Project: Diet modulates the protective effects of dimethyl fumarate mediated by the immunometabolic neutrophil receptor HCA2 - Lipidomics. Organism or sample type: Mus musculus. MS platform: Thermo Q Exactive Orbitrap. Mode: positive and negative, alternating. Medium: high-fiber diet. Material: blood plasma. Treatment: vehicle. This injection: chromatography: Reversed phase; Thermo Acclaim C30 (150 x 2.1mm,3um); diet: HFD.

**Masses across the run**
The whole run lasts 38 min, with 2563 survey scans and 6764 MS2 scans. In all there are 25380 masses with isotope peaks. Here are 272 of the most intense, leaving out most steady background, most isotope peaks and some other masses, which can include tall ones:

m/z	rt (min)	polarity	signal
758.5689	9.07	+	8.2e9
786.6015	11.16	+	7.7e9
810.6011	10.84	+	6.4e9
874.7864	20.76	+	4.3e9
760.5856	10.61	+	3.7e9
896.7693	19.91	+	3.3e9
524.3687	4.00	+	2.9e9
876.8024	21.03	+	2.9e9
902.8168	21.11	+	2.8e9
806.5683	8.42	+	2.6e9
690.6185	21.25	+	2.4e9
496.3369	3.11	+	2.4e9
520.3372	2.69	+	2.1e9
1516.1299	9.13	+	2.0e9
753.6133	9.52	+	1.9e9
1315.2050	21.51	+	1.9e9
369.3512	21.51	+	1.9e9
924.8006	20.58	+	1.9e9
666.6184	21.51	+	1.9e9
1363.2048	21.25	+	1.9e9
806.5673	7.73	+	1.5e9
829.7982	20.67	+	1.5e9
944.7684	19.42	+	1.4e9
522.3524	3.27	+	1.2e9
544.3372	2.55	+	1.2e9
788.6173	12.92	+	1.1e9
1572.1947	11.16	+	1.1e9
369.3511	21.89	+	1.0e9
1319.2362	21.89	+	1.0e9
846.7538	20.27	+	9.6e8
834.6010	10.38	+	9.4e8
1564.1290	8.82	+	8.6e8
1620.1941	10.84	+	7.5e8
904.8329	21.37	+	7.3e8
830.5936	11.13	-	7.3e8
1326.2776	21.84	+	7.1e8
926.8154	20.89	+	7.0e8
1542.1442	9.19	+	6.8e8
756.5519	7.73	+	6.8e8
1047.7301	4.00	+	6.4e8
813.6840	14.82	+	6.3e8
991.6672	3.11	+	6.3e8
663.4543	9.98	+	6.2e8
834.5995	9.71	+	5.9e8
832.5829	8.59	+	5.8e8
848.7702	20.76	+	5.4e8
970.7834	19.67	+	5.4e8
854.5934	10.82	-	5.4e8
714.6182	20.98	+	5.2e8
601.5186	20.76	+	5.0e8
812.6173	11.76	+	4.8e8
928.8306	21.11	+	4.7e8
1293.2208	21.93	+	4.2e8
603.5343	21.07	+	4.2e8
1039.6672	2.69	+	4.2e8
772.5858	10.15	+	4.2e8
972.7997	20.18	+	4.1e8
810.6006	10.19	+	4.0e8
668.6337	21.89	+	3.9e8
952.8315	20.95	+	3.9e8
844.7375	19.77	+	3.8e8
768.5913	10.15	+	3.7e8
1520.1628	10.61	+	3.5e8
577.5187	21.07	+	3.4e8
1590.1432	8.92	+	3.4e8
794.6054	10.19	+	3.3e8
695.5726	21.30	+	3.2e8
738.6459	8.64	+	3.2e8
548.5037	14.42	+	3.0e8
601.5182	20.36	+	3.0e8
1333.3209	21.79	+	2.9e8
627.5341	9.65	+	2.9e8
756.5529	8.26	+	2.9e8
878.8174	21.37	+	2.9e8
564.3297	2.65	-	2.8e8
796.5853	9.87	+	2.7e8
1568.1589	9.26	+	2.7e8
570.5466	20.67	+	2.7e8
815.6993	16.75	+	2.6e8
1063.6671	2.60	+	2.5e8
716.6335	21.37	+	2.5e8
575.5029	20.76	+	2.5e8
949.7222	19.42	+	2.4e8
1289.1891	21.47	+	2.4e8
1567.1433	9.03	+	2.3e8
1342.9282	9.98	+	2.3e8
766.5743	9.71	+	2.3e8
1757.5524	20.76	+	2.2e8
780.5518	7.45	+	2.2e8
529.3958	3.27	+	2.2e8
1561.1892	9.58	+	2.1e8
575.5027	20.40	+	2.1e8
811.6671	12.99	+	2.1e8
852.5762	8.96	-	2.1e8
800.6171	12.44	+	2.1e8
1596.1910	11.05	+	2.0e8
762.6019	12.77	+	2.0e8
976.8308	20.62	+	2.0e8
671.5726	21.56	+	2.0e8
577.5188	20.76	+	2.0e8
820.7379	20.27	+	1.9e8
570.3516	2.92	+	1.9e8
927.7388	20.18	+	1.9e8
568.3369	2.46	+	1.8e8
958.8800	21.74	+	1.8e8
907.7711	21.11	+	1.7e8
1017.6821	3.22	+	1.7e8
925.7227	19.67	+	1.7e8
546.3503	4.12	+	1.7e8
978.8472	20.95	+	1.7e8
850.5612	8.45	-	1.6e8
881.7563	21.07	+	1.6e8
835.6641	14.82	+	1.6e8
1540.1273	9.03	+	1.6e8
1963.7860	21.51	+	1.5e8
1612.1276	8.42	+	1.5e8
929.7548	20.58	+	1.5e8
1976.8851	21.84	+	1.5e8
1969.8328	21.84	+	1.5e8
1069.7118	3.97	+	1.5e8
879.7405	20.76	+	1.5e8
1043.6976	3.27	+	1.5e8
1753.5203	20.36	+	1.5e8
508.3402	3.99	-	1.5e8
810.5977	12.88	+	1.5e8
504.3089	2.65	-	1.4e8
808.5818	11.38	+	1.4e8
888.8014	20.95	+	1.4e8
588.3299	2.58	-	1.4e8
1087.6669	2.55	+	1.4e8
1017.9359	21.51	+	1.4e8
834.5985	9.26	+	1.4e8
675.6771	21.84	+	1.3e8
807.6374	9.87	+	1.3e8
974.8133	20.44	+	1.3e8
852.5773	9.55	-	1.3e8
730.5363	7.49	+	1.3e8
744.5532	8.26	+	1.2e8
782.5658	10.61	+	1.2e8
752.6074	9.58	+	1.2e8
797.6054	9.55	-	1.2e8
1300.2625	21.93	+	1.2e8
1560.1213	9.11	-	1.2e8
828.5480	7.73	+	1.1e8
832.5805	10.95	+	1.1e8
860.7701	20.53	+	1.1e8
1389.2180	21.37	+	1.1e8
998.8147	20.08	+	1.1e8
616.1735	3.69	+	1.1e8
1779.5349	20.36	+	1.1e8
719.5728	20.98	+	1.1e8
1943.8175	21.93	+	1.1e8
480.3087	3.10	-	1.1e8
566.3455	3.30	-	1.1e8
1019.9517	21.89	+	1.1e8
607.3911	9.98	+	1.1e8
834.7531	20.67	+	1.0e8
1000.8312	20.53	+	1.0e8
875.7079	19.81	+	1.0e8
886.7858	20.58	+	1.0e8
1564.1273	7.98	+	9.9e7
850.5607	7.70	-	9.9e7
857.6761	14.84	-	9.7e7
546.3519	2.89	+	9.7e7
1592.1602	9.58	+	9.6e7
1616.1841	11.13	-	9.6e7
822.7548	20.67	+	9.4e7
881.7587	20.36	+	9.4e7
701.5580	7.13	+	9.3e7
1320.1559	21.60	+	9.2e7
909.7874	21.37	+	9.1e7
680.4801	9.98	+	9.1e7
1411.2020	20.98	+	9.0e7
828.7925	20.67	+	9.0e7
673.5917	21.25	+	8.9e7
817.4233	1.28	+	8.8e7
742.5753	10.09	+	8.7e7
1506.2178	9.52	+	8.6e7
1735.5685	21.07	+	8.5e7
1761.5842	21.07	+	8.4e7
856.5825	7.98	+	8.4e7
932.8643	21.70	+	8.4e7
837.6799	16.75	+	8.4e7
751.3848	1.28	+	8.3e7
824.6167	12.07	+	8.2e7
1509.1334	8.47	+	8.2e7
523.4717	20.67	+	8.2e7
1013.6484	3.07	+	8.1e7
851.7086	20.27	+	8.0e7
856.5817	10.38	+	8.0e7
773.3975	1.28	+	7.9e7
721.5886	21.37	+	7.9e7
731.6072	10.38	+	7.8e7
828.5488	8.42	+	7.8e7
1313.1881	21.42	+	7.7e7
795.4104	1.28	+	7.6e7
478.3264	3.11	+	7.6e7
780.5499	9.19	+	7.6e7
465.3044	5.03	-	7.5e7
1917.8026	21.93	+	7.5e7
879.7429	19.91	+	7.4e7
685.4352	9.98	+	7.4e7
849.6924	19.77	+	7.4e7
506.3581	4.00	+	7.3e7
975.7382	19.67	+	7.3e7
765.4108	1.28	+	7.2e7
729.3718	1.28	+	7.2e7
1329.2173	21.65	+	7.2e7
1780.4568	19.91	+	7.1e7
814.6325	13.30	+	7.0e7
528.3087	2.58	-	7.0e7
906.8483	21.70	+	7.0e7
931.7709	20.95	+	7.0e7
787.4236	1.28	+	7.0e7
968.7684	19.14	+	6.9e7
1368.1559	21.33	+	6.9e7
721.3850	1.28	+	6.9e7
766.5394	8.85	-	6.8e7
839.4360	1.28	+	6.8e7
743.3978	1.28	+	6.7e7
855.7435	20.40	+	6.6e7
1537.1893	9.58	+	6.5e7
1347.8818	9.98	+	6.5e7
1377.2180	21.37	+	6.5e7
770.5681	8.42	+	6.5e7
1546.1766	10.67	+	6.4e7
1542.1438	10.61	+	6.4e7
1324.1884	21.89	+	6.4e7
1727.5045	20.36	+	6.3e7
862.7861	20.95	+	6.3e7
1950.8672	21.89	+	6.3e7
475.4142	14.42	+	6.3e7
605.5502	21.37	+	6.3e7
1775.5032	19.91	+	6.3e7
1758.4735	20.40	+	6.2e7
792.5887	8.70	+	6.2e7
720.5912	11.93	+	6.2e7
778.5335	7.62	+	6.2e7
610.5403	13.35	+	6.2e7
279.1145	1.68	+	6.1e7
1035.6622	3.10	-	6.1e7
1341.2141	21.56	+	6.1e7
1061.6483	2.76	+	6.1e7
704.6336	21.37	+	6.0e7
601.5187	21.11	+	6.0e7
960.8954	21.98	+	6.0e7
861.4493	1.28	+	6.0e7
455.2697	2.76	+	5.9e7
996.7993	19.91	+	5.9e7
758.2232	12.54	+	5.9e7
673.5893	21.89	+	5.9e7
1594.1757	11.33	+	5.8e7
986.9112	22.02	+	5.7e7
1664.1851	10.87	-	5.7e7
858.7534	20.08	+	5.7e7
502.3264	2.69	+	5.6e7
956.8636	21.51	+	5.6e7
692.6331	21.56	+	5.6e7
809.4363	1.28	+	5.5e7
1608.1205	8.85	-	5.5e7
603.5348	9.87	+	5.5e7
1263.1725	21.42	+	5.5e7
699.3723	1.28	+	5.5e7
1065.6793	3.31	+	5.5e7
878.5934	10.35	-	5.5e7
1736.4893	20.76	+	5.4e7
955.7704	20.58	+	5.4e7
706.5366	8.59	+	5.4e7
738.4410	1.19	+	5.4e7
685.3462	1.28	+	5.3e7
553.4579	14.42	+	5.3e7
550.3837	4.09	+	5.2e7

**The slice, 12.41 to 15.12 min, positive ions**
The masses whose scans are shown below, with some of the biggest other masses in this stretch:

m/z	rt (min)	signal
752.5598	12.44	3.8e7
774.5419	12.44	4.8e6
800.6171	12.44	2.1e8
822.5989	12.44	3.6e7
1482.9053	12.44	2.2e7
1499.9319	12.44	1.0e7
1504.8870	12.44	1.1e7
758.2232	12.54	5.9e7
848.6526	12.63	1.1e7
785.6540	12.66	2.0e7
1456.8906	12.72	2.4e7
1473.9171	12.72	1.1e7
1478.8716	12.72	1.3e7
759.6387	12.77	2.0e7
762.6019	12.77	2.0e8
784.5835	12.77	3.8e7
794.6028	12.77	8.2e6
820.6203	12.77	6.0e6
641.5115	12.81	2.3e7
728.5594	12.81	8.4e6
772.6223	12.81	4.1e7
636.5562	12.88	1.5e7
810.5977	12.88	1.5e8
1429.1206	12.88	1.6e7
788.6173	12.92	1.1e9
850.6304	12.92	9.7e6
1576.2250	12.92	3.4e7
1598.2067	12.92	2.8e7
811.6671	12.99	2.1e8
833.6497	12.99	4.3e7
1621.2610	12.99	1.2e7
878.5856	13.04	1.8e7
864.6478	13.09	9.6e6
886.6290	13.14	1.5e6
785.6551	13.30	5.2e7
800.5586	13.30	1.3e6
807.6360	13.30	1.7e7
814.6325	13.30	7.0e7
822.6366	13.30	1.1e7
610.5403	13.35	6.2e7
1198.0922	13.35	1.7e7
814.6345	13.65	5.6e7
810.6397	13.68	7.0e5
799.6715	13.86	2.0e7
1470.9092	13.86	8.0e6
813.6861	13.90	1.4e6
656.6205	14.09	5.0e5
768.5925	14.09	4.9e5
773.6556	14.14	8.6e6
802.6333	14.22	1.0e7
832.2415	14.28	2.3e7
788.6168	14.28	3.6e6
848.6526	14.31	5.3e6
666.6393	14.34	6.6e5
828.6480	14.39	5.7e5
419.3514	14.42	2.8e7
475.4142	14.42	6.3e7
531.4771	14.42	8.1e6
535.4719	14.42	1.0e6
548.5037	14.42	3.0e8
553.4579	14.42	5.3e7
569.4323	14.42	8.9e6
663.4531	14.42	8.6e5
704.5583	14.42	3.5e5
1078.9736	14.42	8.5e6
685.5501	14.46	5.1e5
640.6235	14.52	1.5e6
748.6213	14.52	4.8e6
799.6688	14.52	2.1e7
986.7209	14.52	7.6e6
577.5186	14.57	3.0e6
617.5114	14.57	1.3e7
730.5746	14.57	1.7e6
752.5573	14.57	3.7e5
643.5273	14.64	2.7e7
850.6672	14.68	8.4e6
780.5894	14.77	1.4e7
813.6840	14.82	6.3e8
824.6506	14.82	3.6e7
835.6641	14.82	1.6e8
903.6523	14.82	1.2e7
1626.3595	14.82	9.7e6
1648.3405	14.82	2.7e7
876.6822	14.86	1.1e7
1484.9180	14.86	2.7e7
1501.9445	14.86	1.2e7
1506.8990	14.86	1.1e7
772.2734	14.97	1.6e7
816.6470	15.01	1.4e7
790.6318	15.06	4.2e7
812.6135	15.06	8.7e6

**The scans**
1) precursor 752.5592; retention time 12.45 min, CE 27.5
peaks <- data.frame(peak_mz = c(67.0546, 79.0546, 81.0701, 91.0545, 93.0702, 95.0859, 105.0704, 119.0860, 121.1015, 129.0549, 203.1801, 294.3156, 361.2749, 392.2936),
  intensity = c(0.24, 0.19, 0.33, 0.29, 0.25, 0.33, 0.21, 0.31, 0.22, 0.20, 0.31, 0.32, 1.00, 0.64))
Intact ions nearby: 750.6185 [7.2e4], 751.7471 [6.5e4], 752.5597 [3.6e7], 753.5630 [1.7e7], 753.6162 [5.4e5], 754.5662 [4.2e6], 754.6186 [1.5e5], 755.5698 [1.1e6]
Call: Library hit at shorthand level: PE O-38:5 | C43H78NO7P | [M+H]+. Only the total of carbons and double bonds is known. (ether phosphatidylethanolamine).
Peak formulas, by exact mass:
361.2749 C23H37O3+
294.3156 C20H40N+
203.1801 C15H23+
129.0549 C6H9O3+
121.1015 C9H13+
119.0860 C9H11+
105.0704 C8H9+
95.0859 C7H11+
93.0702 C7H9+
91.0545 C7H7+

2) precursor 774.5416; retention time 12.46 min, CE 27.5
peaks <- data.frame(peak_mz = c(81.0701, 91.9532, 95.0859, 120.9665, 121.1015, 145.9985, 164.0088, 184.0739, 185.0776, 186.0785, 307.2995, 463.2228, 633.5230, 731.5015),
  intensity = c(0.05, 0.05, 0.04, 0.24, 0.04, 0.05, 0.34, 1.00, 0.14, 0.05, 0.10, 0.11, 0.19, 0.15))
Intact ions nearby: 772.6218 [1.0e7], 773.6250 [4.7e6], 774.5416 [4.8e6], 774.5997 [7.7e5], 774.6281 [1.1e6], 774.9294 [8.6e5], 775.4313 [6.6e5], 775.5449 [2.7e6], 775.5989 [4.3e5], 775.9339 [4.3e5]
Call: Elutes with scan 1, and together they fit one molecule, C43H78NO7P, as [M+H]+ there and [M+Na]+ here. So this ion is probably C43H78NNaO7P+.
Peak formulas, by exact mass:
731.5015 C41H73NaO7P+ loss of C2H5N
633.5230 C41H70NaO3+ loss of C2H8NO4P
463.2228 C23H37NaO6P+
164.0088 C2H8NNaO4P+
145.9985 C2H6NNaO3P+
81.0701 C6H9+

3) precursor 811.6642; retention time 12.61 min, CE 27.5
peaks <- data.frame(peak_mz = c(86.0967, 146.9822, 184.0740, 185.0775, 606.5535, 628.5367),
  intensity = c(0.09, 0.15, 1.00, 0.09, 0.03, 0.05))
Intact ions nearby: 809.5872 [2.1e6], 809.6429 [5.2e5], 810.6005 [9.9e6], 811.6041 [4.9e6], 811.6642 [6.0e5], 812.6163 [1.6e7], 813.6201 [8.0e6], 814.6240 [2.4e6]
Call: [M+H]+ of SM 42:3;O2, C47H91N2O6P. (p = 0.95).
Peak formulas, by exact mass:
184.0740 C5H15NO4P+
86.0967 C5H12N+

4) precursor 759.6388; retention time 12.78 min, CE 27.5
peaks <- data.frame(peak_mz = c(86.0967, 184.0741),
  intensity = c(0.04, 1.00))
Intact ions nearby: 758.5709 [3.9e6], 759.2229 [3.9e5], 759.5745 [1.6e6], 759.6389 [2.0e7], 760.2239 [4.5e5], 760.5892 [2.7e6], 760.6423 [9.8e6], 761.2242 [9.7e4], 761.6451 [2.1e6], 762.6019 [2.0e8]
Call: Likely formula C43H87N2O6P ([M+H]+, ion C43H88N2O6P+). (p = 0.99). Likely class: Sphingolipids.
Peak formulas, by exact mass:
184.0741 C5H15NO4P+

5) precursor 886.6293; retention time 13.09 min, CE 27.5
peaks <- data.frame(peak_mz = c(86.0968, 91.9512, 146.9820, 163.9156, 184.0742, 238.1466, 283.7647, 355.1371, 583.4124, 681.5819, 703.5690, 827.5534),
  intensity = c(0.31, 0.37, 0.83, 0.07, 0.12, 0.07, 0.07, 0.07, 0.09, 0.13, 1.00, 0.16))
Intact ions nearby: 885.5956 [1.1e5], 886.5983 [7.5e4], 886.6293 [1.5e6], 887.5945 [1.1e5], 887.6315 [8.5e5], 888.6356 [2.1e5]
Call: Likely formula C50H90NO8P ([M+Na]+, ion C50H90NNaO8P+). (p = 0.90). Likely class: Glycerophospholipids.
Peak formulas, by exact mass:
827.5534 C47H81NaO8P+ loss of C3H9N
146.9820 C2H5NaO4P+
86.0968 C5H12N+

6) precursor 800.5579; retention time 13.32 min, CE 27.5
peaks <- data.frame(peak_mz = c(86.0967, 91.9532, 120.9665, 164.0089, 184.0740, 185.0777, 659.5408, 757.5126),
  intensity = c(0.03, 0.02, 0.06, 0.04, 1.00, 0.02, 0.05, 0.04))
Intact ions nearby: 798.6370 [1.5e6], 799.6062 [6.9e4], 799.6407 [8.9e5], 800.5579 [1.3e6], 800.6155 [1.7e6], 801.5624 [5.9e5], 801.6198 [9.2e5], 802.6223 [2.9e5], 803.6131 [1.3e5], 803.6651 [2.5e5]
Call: Ion formula C42H84KNO8P+; adduct and structure open. (p = 0.90). Likely class: Glycerophospholipids. This ion alone may not settle the call.
Peak formulas, by exact mass:
659.5408 C40H76KO4+ loss of C2H8NO4P

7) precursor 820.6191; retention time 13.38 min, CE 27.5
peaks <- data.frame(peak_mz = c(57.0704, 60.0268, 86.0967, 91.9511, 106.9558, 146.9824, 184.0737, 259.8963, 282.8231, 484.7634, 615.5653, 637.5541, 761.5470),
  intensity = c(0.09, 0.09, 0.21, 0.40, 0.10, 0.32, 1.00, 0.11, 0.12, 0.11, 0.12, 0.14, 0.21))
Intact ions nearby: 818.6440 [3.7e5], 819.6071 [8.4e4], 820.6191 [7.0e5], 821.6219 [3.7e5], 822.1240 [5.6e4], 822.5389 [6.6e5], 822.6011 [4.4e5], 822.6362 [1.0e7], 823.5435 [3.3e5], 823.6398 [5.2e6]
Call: Ion formula C46H88NNaO7P+; adduct and structure open. (p = 0.98). Likely class: Glycerophospholipids. This ion alone may not settle the call.
Peak formulas, by exact mass:
761.5470 C43H79NaO7P+ loss of C3H9N
146.9824 C2H5NaO4P+
86.0967 C5H12N+
57.0704 C4H9+

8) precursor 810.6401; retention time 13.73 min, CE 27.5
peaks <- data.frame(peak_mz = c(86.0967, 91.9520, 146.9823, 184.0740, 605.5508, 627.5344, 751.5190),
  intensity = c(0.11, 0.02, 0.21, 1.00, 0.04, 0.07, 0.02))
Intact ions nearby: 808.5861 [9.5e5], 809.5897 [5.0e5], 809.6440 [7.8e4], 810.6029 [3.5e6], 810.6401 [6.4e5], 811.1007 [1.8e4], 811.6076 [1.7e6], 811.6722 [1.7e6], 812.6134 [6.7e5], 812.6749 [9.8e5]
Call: Ion formula C47H89NO7P+; adduct and structure open. (p = 0.98). Likely class: Glycerophospholipids.
Peak formulas, by exact mass:
627.5344 C41H71O4+
184.0740 C5H15NO4P+
86.0967 C5H12N+

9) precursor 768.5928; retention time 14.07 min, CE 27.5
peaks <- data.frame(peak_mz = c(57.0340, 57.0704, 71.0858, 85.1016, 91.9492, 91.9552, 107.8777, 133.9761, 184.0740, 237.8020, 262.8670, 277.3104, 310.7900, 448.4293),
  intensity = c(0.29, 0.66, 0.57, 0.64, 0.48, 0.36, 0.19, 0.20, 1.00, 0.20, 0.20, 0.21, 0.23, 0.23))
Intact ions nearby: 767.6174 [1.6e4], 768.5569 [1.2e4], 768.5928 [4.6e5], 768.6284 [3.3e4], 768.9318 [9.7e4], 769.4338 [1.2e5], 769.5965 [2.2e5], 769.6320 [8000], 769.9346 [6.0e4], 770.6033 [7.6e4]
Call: [M+H]+ of PC O-36:4, C44H82NO7P (rule-based lipid annotation).
Peak formulas, by exact mass:
184.0740 C5H15NO4P+
85.1016 C6H13+
71.0858 C5H11+
57.0704 C4H9+
57.0340 C3H5O+

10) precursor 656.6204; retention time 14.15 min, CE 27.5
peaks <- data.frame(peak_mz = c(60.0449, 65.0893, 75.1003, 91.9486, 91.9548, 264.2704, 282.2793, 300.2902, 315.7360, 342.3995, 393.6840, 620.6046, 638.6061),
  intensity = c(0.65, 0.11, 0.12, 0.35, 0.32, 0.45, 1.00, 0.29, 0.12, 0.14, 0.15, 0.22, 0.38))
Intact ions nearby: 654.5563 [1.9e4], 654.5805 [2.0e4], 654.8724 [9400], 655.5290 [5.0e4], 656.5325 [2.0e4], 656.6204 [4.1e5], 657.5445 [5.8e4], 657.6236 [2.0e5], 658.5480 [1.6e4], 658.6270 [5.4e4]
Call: Likely formula C40H81NO5 ([M+H]+, ion C40H82NO5+). (p = 0.94). Likely class: Sphingolipids.
Peak formulas, by exact mass:
638.6061 C40H80NO4+ loss of H2O
620.6046 C40H78NO3+ loss of 2 H2O
300.2902 C18H38NO2+
282.2793 C18H36NO+
264.2704 C18H34N+
60.0449 C2H6NO+

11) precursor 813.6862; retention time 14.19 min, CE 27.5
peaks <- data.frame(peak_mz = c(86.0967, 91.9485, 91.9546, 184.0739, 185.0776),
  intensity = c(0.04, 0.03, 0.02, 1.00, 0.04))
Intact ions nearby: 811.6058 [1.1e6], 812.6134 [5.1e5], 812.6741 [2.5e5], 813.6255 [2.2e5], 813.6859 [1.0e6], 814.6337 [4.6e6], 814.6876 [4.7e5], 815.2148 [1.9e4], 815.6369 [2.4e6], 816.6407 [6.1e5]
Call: Fragments are those of a sphingomyelin. Mass fits SM 42:2;O2, C47H93N2O6P, as [M+H]+. Sum composition; the individual chains are not resolved.
Peak formulas, by exact mass:
184.0739 C5H15NO4P+
86.0967 C5H12N+

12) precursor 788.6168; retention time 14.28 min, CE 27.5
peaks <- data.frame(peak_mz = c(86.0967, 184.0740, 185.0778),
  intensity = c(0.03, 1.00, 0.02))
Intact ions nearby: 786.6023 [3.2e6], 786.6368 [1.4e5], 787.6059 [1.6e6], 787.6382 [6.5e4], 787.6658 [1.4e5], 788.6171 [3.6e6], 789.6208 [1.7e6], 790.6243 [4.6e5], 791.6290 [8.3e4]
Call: PC 36:1, C44H86NO8P, [M+H]+; phosphatidylcholine by its class-specific fragments.
Peak formulas, by exact mass:
184.0740 C5H15NO4P+

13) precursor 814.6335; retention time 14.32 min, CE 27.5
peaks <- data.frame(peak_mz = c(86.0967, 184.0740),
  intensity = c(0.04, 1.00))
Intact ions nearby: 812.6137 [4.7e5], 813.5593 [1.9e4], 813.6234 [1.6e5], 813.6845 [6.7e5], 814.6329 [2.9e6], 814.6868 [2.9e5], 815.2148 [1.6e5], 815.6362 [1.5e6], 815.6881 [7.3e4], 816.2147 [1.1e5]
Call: phosphatidylcholine; PC 38:2; C46H88NO8P; [M+H]+.
Peak formulas, by exact mass:
184.0740 C5H15NO4P+
86.0967 C5H12N+

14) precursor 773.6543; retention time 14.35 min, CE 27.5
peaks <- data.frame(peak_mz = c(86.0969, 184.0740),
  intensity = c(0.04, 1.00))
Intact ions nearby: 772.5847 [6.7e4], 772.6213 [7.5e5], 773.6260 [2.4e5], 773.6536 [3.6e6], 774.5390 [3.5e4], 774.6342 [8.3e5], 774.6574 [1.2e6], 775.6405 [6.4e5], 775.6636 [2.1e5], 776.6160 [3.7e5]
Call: [M+H]+ of SM 39:1;O2, C44H89N2O6P. (p = 0.97).
Peak formulas, by exact mass:
184.0740 C5H15NO4P+

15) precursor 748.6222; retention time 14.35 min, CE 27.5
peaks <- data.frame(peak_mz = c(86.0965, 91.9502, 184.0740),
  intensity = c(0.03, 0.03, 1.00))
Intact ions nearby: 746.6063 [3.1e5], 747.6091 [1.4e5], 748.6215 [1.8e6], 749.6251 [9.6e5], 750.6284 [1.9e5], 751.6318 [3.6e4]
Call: [M+H]+ of PC O-34:0, C42H86NO7P. (p = 1.00).
Peak formulas, by exact mass:
184.0740 C5H15NO4P+

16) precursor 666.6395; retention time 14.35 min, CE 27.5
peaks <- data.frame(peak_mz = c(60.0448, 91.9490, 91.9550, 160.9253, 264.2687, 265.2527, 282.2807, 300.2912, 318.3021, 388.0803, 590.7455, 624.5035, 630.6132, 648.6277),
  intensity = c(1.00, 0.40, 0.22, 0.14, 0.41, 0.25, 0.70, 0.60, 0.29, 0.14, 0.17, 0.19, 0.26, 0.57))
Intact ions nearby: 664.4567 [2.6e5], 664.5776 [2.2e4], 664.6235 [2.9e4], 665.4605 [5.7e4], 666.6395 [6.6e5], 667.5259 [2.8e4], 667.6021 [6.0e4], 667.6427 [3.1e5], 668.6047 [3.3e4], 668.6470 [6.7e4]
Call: Likely formula C42H83NO4 ([M+H]+, ion C42H84NO4+). (p = 0.95). Likely class: Sphingolipids.
Peak formulas, by exact mass:
648.6277 C42H82NO3+ loss of H2O
318.3021 C18H40NO3+
300.2912 C18H38NO2+
282.2807 C18H36NO+
265.2527 C18H33O+
264.2687 C18H34N+
60.0448 C2H6NO+

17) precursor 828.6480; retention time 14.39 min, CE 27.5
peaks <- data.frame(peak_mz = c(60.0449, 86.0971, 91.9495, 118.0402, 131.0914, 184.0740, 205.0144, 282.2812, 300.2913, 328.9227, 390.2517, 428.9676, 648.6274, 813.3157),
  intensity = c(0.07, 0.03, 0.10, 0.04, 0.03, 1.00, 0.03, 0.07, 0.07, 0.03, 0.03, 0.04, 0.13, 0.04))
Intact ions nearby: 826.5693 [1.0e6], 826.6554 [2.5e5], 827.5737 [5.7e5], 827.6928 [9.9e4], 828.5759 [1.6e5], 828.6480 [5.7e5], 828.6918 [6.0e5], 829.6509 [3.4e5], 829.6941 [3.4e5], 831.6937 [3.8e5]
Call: Likely formula C47H90NO8P ([M+H]+, ion C47H91NO8P+). (p = 0.96). Likely class: Glycerophospholipids.
Peak formulas, by exact mass:
300.2913 C18H38NO2+
282.2812 C18H36NO+
184.0740 C5H15NO4P+
60.0449 C2H6NO+

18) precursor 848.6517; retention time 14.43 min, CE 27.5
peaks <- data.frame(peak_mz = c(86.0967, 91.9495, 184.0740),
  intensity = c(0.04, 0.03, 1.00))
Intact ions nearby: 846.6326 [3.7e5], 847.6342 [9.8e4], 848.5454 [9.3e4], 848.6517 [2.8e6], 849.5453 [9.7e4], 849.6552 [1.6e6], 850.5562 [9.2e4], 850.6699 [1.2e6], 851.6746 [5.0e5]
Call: Lipid: PC O-42:6 (C50H90NO7P, [M+H]+). Sum composition; the individual chains are not resolved.
Peak formulas, by exact mass:
184.0740 C5H15NO4P+
86.0967 C5H12N+

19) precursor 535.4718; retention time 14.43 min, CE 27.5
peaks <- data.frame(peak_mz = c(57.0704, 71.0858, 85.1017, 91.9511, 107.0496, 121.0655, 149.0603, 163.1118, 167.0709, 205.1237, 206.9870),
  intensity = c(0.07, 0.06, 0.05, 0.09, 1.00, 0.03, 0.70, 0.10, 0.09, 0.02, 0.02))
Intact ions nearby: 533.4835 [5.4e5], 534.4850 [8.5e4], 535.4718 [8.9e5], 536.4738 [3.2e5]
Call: Formula only (level 4): ion C34H63O4+; adduct uncertain.
Peak formulas, by exact mass:
167.0709 C9H11O3+
163.1118 C11H15O+
149.0603 C9H9O2+
107.0496 C7H7O+
85.1017 C6H13+
71.0858 C5H11+
57.0704 C4H9+

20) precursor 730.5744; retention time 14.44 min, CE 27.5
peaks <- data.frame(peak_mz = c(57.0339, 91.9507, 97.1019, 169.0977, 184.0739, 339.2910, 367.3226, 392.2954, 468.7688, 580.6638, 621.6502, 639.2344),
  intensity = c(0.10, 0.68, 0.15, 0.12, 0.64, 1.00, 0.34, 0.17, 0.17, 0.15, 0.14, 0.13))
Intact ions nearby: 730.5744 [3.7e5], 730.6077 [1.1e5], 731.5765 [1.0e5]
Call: Ion formula C41H81NO7P+; adduct and structure open. (p = 0.99). Likely class: Glycerophospholipids.
Peak formulas, by exact mass:
367.3226 C23H43O3+
339.2910 C21H39O3+
184.0739 C5H15NO4P+
97.1019 C7H13+
57.0339 C3H5O+

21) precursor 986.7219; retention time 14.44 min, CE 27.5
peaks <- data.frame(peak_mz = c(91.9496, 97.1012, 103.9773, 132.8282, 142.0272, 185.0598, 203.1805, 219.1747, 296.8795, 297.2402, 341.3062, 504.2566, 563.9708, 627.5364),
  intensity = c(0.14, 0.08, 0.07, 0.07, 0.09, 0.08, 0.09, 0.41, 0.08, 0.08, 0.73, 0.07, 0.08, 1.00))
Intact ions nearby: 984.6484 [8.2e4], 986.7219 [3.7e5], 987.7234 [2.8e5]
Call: By mass alone: 97.1012 C7H13+.

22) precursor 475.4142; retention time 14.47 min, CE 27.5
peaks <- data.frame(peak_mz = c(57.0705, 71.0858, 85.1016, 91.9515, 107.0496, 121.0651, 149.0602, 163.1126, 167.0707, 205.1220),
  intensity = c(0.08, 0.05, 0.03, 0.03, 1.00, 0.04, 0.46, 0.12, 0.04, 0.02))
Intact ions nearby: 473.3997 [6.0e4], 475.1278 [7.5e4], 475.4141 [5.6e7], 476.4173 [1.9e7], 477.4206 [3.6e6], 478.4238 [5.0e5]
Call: [M+H]+ of C31H54O3; probably octadecyl 3-(3-tert-butyl-4-hydroxyphenyl)propanoate, CCCCCCCCCCCCCCCCCCOC(=O)CCc1ccc(O)c(C(C)(C)C)c1 or a near isomer. (p = 0.71). Likely class: Fatty Acyls.
Peak formulas, by exact mass:
163.1126 C11H15O+
149.0602 C9H9O2+
107.0496 C7H7O+
71.0858 C5H11+
57.0705 C4H9+

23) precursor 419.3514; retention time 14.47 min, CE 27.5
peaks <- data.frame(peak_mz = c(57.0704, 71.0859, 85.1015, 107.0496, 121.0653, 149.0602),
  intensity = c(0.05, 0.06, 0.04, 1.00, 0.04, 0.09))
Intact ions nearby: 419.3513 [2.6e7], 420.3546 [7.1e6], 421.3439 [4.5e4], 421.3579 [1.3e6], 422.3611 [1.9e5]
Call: Ion formula C27H47O3+; adduct and structure open. (p = 1.00). Likely class: Fatty Acyls.
Peak formulas, by exact mass:
149.0602 C9H9O2+
107.0496 C7H7O+
71.0859 C5H11+
57.0704 C4H9+

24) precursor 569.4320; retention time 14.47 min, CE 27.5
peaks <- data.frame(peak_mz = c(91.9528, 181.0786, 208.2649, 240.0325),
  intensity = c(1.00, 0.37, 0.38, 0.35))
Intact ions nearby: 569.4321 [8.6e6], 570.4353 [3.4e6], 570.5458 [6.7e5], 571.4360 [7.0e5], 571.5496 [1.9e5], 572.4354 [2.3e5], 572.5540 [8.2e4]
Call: Ion formula C35H62KO3+; adduct and structure open. This ion alone may not settle the call. Much of the strong signal is not assigned to this ion.

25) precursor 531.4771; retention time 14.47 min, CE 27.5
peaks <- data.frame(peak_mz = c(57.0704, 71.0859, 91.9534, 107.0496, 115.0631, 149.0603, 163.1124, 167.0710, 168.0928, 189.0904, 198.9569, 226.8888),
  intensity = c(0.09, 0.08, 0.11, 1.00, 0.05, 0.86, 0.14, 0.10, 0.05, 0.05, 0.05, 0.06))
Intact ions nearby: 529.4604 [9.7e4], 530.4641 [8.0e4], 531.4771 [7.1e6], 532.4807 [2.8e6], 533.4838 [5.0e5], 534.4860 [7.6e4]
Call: Comes out with scan 24, and the two masses fit one molecule, C35H62O3, as [M+K]+ there and [M+H]+ here. [M+H]+ of C35H62O3; probably Irganox 1076, CCCCCCCCCCCCCCCCCCOC(=O)CCc1cc(C(C)(C)C)c(O)c(C(C)(C)C)c1 or a near isomer. (p = 0.76). Likely class: Fatty Acyls.
Peak formulas, by exact mass:
189.0904 C12H13O2+
167.0710 C9H11O3+
163.1124 C11H15O+
149.0603 C9H9O2+
107.0496 C7H7O+
71.0859 C5H11+
57.0704 C4H9+

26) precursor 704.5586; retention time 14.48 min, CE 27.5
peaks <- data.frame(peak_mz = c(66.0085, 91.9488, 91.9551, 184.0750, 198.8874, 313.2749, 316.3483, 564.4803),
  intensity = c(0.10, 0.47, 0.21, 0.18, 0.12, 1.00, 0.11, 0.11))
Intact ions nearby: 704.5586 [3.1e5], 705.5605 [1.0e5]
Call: Best ion formula, uncertain: C39H79NO7P+. (p = 0.80). Likely class: Glycerophospholipids.
Peak formulas, by exact mass:
564.4803 C31H67NO5P+ loss of C8H12O2
313.2749 C19H37O3+

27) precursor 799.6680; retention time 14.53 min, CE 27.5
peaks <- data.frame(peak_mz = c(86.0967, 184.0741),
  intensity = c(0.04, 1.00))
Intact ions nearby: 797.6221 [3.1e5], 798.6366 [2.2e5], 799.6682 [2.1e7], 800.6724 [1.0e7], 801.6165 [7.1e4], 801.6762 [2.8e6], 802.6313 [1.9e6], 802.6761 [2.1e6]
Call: [M+H]+ of SM 41:2;O2, C46H91N2O6P. (p = 0.97).
Peak formulas, by exact mass:
184.0741 C5H15NO4P+

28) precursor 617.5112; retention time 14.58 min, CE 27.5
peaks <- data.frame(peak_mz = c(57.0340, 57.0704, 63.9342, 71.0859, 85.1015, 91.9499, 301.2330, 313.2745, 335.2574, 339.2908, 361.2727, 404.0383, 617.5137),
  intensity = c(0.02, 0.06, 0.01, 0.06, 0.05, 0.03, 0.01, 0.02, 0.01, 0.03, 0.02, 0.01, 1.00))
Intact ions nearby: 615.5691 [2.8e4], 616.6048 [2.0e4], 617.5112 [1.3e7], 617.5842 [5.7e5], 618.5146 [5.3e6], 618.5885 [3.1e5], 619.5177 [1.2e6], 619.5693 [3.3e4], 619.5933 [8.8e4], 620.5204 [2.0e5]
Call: Likely formula C37H70O5 ([M+Na]+, ion C37H70NaO5+). (p = 0.96). Likely class: Glycerolipids.
Peak formulas, by exact mass:
617.5137 C37H70NaO5+ precursor
361.2727 C21H38NaO3+
313.2745 C19H37O3+
85.1015 C6H13+
71.0859 C5H11+
57.0704 C4H9+
57.0340 C3H5O+

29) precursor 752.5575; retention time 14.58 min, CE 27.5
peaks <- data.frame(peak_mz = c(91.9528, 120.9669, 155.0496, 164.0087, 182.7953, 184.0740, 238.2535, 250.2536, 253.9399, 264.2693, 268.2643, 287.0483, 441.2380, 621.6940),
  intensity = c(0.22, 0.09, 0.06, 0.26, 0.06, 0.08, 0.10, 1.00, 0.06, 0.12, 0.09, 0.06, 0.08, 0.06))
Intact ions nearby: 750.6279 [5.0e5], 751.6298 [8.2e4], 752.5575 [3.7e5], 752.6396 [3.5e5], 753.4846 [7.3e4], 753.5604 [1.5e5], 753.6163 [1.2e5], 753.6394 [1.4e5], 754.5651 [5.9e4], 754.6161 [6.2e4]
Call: A weak lead: PE O-36:2, C41H80NO7P, [M+Na]+. This ion alone may not settle the call. (p = 0.67).
Peak formulas, by exact mass:
441.2380 C21H39NaO6P+
268.2643 C17H34NO+
264.2693 C18H34N+
250.2536 C17H32N+
238.2535 C16H32N+
164.0087 C2H8NNaO4P+
155.0496 C11H7O+

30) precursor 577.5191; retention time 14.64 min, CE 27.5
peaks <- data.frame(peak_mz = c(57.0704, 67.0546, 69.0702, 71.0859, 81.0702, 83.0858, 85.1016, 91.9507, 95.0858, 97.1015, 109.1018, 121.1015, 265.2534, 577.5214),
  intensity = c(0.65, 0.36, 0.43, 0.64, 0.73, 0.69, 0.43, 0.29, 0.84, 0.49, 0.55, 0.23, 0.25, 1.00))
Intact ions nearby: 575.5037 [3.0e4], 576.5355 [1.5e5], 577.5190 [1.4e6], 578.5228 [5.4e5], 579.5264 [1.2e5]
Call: Best ion formula, uncertain: C37H69O4+.
Peak formulas, by exact mass:
577.5214 C37H69O4+ precursor
265.2534 C18H33O+
121.1015 C9H13+
109.1018 C8H13+
97.1015 C7H13+
95.0858 C7H11+
85.1016 C6H13+
83.0858 C6H11+
81.0702 C6H9+
71.0859 C5H11+
69.0702 C5H9+
67.0546 C5H7+
57.0704 C4H9+

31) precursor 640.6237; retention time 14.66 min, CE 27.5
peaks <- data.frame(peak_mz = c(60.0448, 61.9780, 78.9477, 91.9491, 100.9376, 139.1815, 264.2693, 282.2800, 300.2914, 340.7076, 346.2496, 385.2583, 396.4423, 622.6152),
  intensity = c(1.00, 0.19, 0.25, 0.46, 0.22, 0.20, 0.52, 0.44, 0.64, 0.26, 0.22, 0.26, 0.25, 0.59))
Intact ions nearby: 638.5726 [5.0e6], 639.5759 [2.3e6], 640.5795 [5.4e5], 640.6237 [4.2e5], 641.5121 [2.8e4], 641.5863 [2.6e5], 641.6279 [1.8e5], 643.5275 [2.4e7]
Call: Likely formula C40H81NO4 ([M+H]+, ion C40H82NO4+). (p = 1.00).
Peak formulas, by exact mass:
622.6152 C40H80NO3+ loss of H2O
300.2914 C18H38NO2+
282.2800 C18H36NO+
264.2693 C18H34N+
60.0448 C2H6NO+

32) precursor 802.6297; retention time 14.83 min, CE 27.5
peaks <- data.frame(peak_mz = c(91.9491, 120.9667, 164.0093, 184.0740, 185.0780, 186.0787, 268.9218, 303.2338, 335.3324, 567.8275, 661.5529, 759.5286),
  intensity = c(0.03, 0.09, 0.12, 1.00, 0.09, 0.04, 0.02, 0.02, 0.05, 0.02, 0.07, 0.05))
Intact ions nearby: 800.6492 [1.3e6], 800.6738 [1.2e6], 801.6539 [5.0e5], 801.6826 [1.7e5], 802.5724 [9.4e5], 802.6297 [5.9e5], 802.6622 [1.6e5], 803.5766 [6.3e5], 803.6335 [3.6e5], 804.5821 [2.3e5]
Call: Probably PC 37:1, C45H88NO8P, as [M+H]+. (p = 0.72) The spectrum may be mixed.
Peak formulas, by exact mass:
661.5529 C38H78O6P+ loss of C7H11NO2
335.3324 C23H43O+
184.0740 C5H15NO4P+

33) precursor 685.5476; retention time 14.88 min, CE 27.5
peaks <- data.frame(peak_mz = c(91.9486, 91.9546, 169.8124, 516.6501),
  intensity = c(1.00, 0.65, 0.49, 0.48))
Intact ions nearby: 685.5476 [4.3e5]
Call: Likely inorganic or metal-containing ion. (p = 0.65)

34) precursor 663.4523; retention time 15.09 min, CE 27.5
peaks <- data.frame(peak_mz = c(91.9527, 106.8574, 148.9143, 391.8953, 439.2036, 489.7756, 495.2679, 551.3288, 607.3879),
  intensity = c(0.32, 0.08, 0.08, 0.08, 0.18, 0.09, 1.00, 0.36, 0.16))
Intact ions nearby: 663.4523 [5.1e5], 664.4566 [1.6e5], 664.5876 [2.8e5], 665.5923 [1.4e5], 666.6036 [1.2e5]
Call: Tentatively Tris(2,4-di-tert-butylphenyl)phosphate, CC(C)(C)c1ccc(OP(=O)(Oc2ccc(C(C)(C)C)cc2C(C)(C)C)Oc2ccc(C(C)(C)C)cc2C(C)(C)C)c(C(C)(C)C)c1 (C42H63O4P, [M+H]+). A better scan would help confirm this. (p = 0.64).
Peak formulas, by exact mass:
551.3288 C34H48O4P+ loss of C8H16
495.2679 C30H40O4P+ loss of C12H24
439.2036 C26H32O4P+
Ranked candidates for C42H63O4P [M+H]+:
Tris(2,4-di-tert-butylphenyl)phosphate, CC(C)(C)c1ccc(OP(=O)(Oc2ccc(C(C)(C)C)cc2C(C)(C)C)Oc2ccc(C(C)(C)C)cc2C(C)(C)C)c(C(C)(C)C)c1: 64%
tris(3,5-ditert-butylphenyl) phosphate, CC(C)(C)c1cc(OP(=O)(Oc2cc(C(C)(C)C)cc(C(C)(C)C)c2)Oc2cc(C(C)(C)C)cc(C(C)(C)C)c2)cc(C(C)(C)C)c1: 6%
something else: 30%

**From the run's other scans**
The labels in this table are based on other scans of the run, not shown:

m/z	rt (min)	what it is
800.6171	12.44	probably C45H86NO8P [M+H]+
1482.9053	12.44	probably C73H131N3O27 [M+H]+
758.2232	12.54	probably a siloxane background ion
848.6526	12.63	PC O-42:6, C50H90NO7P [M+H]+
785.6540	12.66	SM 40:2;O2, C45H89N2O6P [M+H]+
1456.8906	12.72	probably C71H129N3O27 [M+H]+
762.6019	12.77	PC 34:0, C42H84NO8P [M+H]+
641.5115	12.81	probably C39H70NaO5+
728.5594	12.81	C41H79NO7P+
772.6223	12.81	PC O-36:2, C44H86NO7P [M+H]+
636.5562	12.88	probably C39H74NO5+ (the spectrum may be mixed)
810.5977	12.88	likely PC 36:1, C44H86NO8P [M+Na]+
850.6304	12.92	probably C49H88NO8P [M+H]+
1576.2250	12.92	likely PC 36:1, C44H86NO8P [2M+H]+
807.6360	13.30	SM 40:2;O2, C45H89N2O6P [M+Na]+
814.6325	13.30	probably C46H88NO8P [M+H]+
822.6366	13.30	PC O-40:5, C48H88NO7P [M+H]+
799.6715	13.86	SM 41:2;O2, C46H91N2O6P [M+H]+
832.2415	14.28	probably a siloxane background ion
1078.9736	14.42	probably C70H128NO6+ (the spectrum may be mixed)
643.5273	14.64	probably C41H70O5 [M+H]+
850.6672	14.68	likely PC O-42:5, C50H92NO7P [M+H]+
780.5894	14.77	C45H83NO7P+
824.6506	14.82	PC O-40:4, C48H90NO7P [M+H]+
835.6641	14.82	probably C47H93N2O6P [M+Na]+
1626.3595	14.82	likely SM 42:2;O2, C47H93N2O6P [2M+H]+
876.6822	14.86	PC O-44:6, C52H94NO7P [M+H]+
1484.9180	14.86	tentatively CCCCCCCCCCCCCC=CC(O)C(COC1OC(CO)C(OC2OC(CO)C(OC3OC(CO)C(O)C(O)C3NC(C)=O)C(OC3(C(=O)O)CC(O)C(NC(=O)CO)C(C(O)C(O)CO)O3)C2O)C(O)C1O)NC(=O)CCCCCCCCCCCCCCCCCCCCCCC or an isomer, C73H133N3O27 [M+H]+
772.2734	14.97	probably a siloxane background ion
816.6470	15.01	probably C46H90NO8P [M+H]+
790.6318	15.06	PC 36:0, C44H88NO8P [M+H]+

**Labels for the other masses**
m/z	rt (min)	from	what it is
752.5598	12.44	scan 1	putatively PE O-38:5, C43H78NO7P [M+H]+
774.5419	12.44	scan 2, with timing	probably [M+Na]+ of the molecule that gives 752.5598 (putatively PE O-38:5)
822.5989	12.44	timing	probably [M+Na]+ of the molecule that gives 800.6171 (C45H86NO8P)
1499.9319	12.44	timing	probably [M+NH4]+ of the molecule that gives 1482.9053 (C73H131N3O27)
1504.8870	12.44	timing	probably [M+Na]+ of the molecule that gives 1482.9053 (C73H131N3O27)
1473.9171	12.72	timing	probably [M+NH4]+ of the molecule that gives 1456.8906 (C71H129N3O27)
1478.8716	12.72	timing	probably [M+Na]+ of the molecule that gives 1456.8906 (C71H129N3O27)
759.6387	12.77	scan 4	probably C43H87N2O6P [M+H]+
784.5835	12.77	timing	probably [M+Na]+ of the molecule that gives 762.6019 (PC 34:0)
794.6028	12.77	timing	probably [M+Na]+ of the molecule that gives 772.6223 (PC O-36:2)
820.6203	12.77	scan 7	probably C46H88NNaO7P+
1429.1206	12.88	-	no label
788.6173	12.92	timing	probably [M+H]+ of the molecule that gives 810.5977 (likely PC 36:1)
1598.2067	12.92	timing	probably [2M+Na]+ of the molecule that gives 810.5977 (likely PC 36:1)
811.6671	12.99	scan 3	SM 42:3;O2, C47H91N2O6P [M+H]+
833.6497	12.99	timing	probably [M+Na]+ of the molecule that gives 811.6671 (SM 42:3;O2)
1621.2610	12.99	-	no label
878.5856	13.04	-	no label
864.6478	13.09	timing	probably [M+H]+ of the molecule that gives 886.6290 (C50H90NO8P)
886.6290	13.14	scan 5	probably C50H90NO8P [M+Na]+
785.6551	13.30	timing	probably [M+H]+ of the molecule that gives 807.6360 (SM 40:2;O2)
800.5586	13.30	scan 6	probably C42H84KNO8P+
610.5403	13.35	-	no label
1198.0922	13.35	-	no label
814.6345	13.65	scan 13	PC 38:2, C46H88NO8P [M+H]+
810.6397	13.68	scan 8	C47H89NO7P+
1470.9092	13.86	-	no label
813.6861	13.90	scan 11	SM 42:2;O2, C47H93N2O6P [M+H]+
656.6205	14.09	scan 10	probably C40H81NO5 [M+H]+
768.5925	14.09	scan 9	PC O-36:4, C44H82NO7P [M+H]+
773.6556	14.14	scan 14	SM 39:1;O2, C44H89N2O6P [M+H]+
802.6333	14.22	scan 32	likely PC 37:1, C45H88NO8P [M+H]+ (the spectrum may be mixed)
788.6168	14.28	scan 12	PC 36:1, C44H86NO8P [M+H]+
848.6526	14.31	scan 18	PC O-42:6, C50H90NO7P [M+H]+
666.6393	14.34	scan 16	probably C42H83NO4 [M+H]+
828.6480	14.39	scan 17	probably C47H90NO8P [M+H]+
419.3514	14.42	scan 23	C27H47O3+
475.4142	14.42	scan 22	likely octadecyl 3-(3-tert-butyl-4-hydroxyphenyl)propanoate or an isomer, C31H54O3 [M+H]+, usually a lab contaminant
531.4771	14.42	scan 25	likely Irganox 1076 or an isomer, C35H62O3 [M+H]+, usually a lab contaminant
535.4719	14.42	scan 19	C34H63O4+
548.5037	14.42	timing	probably [M+NH4]+ of the molecule that gives 531.4771 (likely Irganox 1076 or an isomer), usually a lab contaminant
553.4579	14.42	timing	probably [M+Na]+ of the molecule that gives 531.4771 (likely Irganox 1076 or an isomer), usually a lab contaminant
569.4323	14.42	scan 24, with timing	probably [M+K]+ of the molecule that gives 531.4771 (likely Irganox 1076 or an isomer), usually a lab contaminant
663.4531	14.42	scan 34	tentatively Tris(2,4-di-tert-butylphenyl)phosphate, C42H63O4P [M+H]+, usually a lab contaminant
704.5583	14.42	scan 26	tentatively C39H79NO7P+
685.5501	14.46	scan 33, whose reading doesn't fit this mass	no label
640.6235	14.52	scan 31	probably C40H81NO4 [M+H]+
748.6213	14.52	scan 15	PC O-34:0, C42H86NO7P [M+H]+
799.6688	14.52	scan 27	SM 41:2;O2, C46H91N2O6P [M+H]+
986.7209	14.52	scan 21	no label
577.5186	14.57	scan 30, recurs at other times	tentatively C37H69O4+ (perhaps background, or a peak's tail)
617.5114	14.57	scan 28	probably C37H70O5 [M+Na]+
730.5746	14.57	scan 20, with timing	probably [M+H]+ of the molecule that gives 752.5573 (tentatively PE O-36:2)
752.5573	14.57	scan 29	tentatively PE O-36:2, C41H80NO7P [M+Na]+
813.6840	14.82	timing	probably [M+H]+ of the molecule that gives 1626.3595 (likely SM 42:2;O2)
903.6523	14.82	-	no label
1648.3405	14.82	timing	probably [2M+Na]+ of the molecule that gives 1626.3595 (likely SM 42:2;O2)
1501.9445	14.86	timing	probably [M+NH4]+ of the molecule that gives 1484.9180 (C73H133N3O27)
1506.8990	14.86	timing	probably [M+Na]+ of the molecule that gives 1484.9180 (C73H133N3O27)
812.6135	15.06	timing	probably [M+Na]+ of the molecule that gives 790.6318 (PC 36:0)

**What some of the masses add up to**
- At 12.44 min, 2 masses probably come from one molecule, putatively PE O-38:5 (C43H78NO7P): 752.5598 [M+H]+ and 774.5419 [M+Na]+.
- At 12.44 min, 2 masses probably come from one molecule, C45H86NO8P: 800.6171 [M+H]+ and 822.5989 [M+Na]+.
- At 12.44 min, 3 masses probably come from one molecule, C73H131N3O27: 1482.9053 [M+H]+, 1504.8870 [M+Na]+ and 1499.9319 [M+NH4]+.
- At 12.72 min, 3 masses probably come from one molecule, C71H129N3O27: 1456.8906 [M+H]+, 1478.8716 [M+Na]+ and 1473.9171 [M+NH4]+.
- At 12.77 min, 2 masses probably come from one molecule, PC 34:0 (C42H84NO8P): 762.6019 [M+H]+ and 784.5835 [M+Na]+.
- At 12.81 min, 2 masses probably come from one molecule, PC O-36:2 (C44H86NO7P): 772.6223 [M+H]+ and 794.6028 [M+Na]+.
- At 12.88 min, 3 masses probably come from one molecule, likely PC 36:1 (C44H86NO8P): 810.5977 [M+Na]+, 788.6173 [M+H]+ and 1598.2067 [2M+Na]+.
- At 12.99 min, 2 masses probably come from one molecule, SM 42:3;O2 (C47H91N2O6P): 811.6671 [M+H]+ and 833.6497 [M+Na]+.
- At 13.14 min, 2 masses probably come from one molecule, C50H90NO8P: 886.6290 [M+Na]+ and 864.6478 [M+H]+.
- At 13.30 min, 2 masses probably come from one molecule, SM 40:2;O2 (C45H89N2O6P): 807.6360 [M+Na]+ and 785.6551 [M+H]+.
- At 14.42 min, 4 masses probably come from one molecule, likely Irganox 1076 or an isomer (C35H62O3), usually a lab contaminant: 531.4771 [M+H]+, 553.4579 [M+Na]+, 548.5037 [M+NH4]+ and 569.4323 [M+K]+.
- At 14.57 min, 2 masses probably come from one molecule, tentatively PE O-36:2 (C41H80NO7P): 752.5573 [M+Na]+ and 730.5746 [M+H]+.
- At 14.82 min, 3 masses probably come from one molecule, likely SM 42:2;O2 (C47H93N2O6P): 1626.3595 [2M+H]+, 813.6840 [M+H]+ and 1648.3405 [2M+Na]+.
- At 14.86 min, 3 masses probably come from one molecule, tentatively CCCCCCCCCCCCCC=CC(O)C(COC1OC(CO)C(OC2OC(CO)C(OC3OC(CO)C(O)C(O)C3NC(C)=O)C(OC3(C(=O)O)CC(O)C(NC(=O)CO)C(C(O)C(O)CO)O3)C2O)C(O)C1O)NC(=O)CCCCCCCCCCCCCCCCCCCCCCC or an isomer (C73H133N3O27): 1484.9180 [M+H]+, 1506.8990 [M+Na]+ and 1501.9445 [M+NH4]+.
- At 15.06 min, 2 masses probably come from one molecule, PC 36:0 (C44H88NO8P): 790.6318 [M+H]+ and 812.6135 [M+Na]+.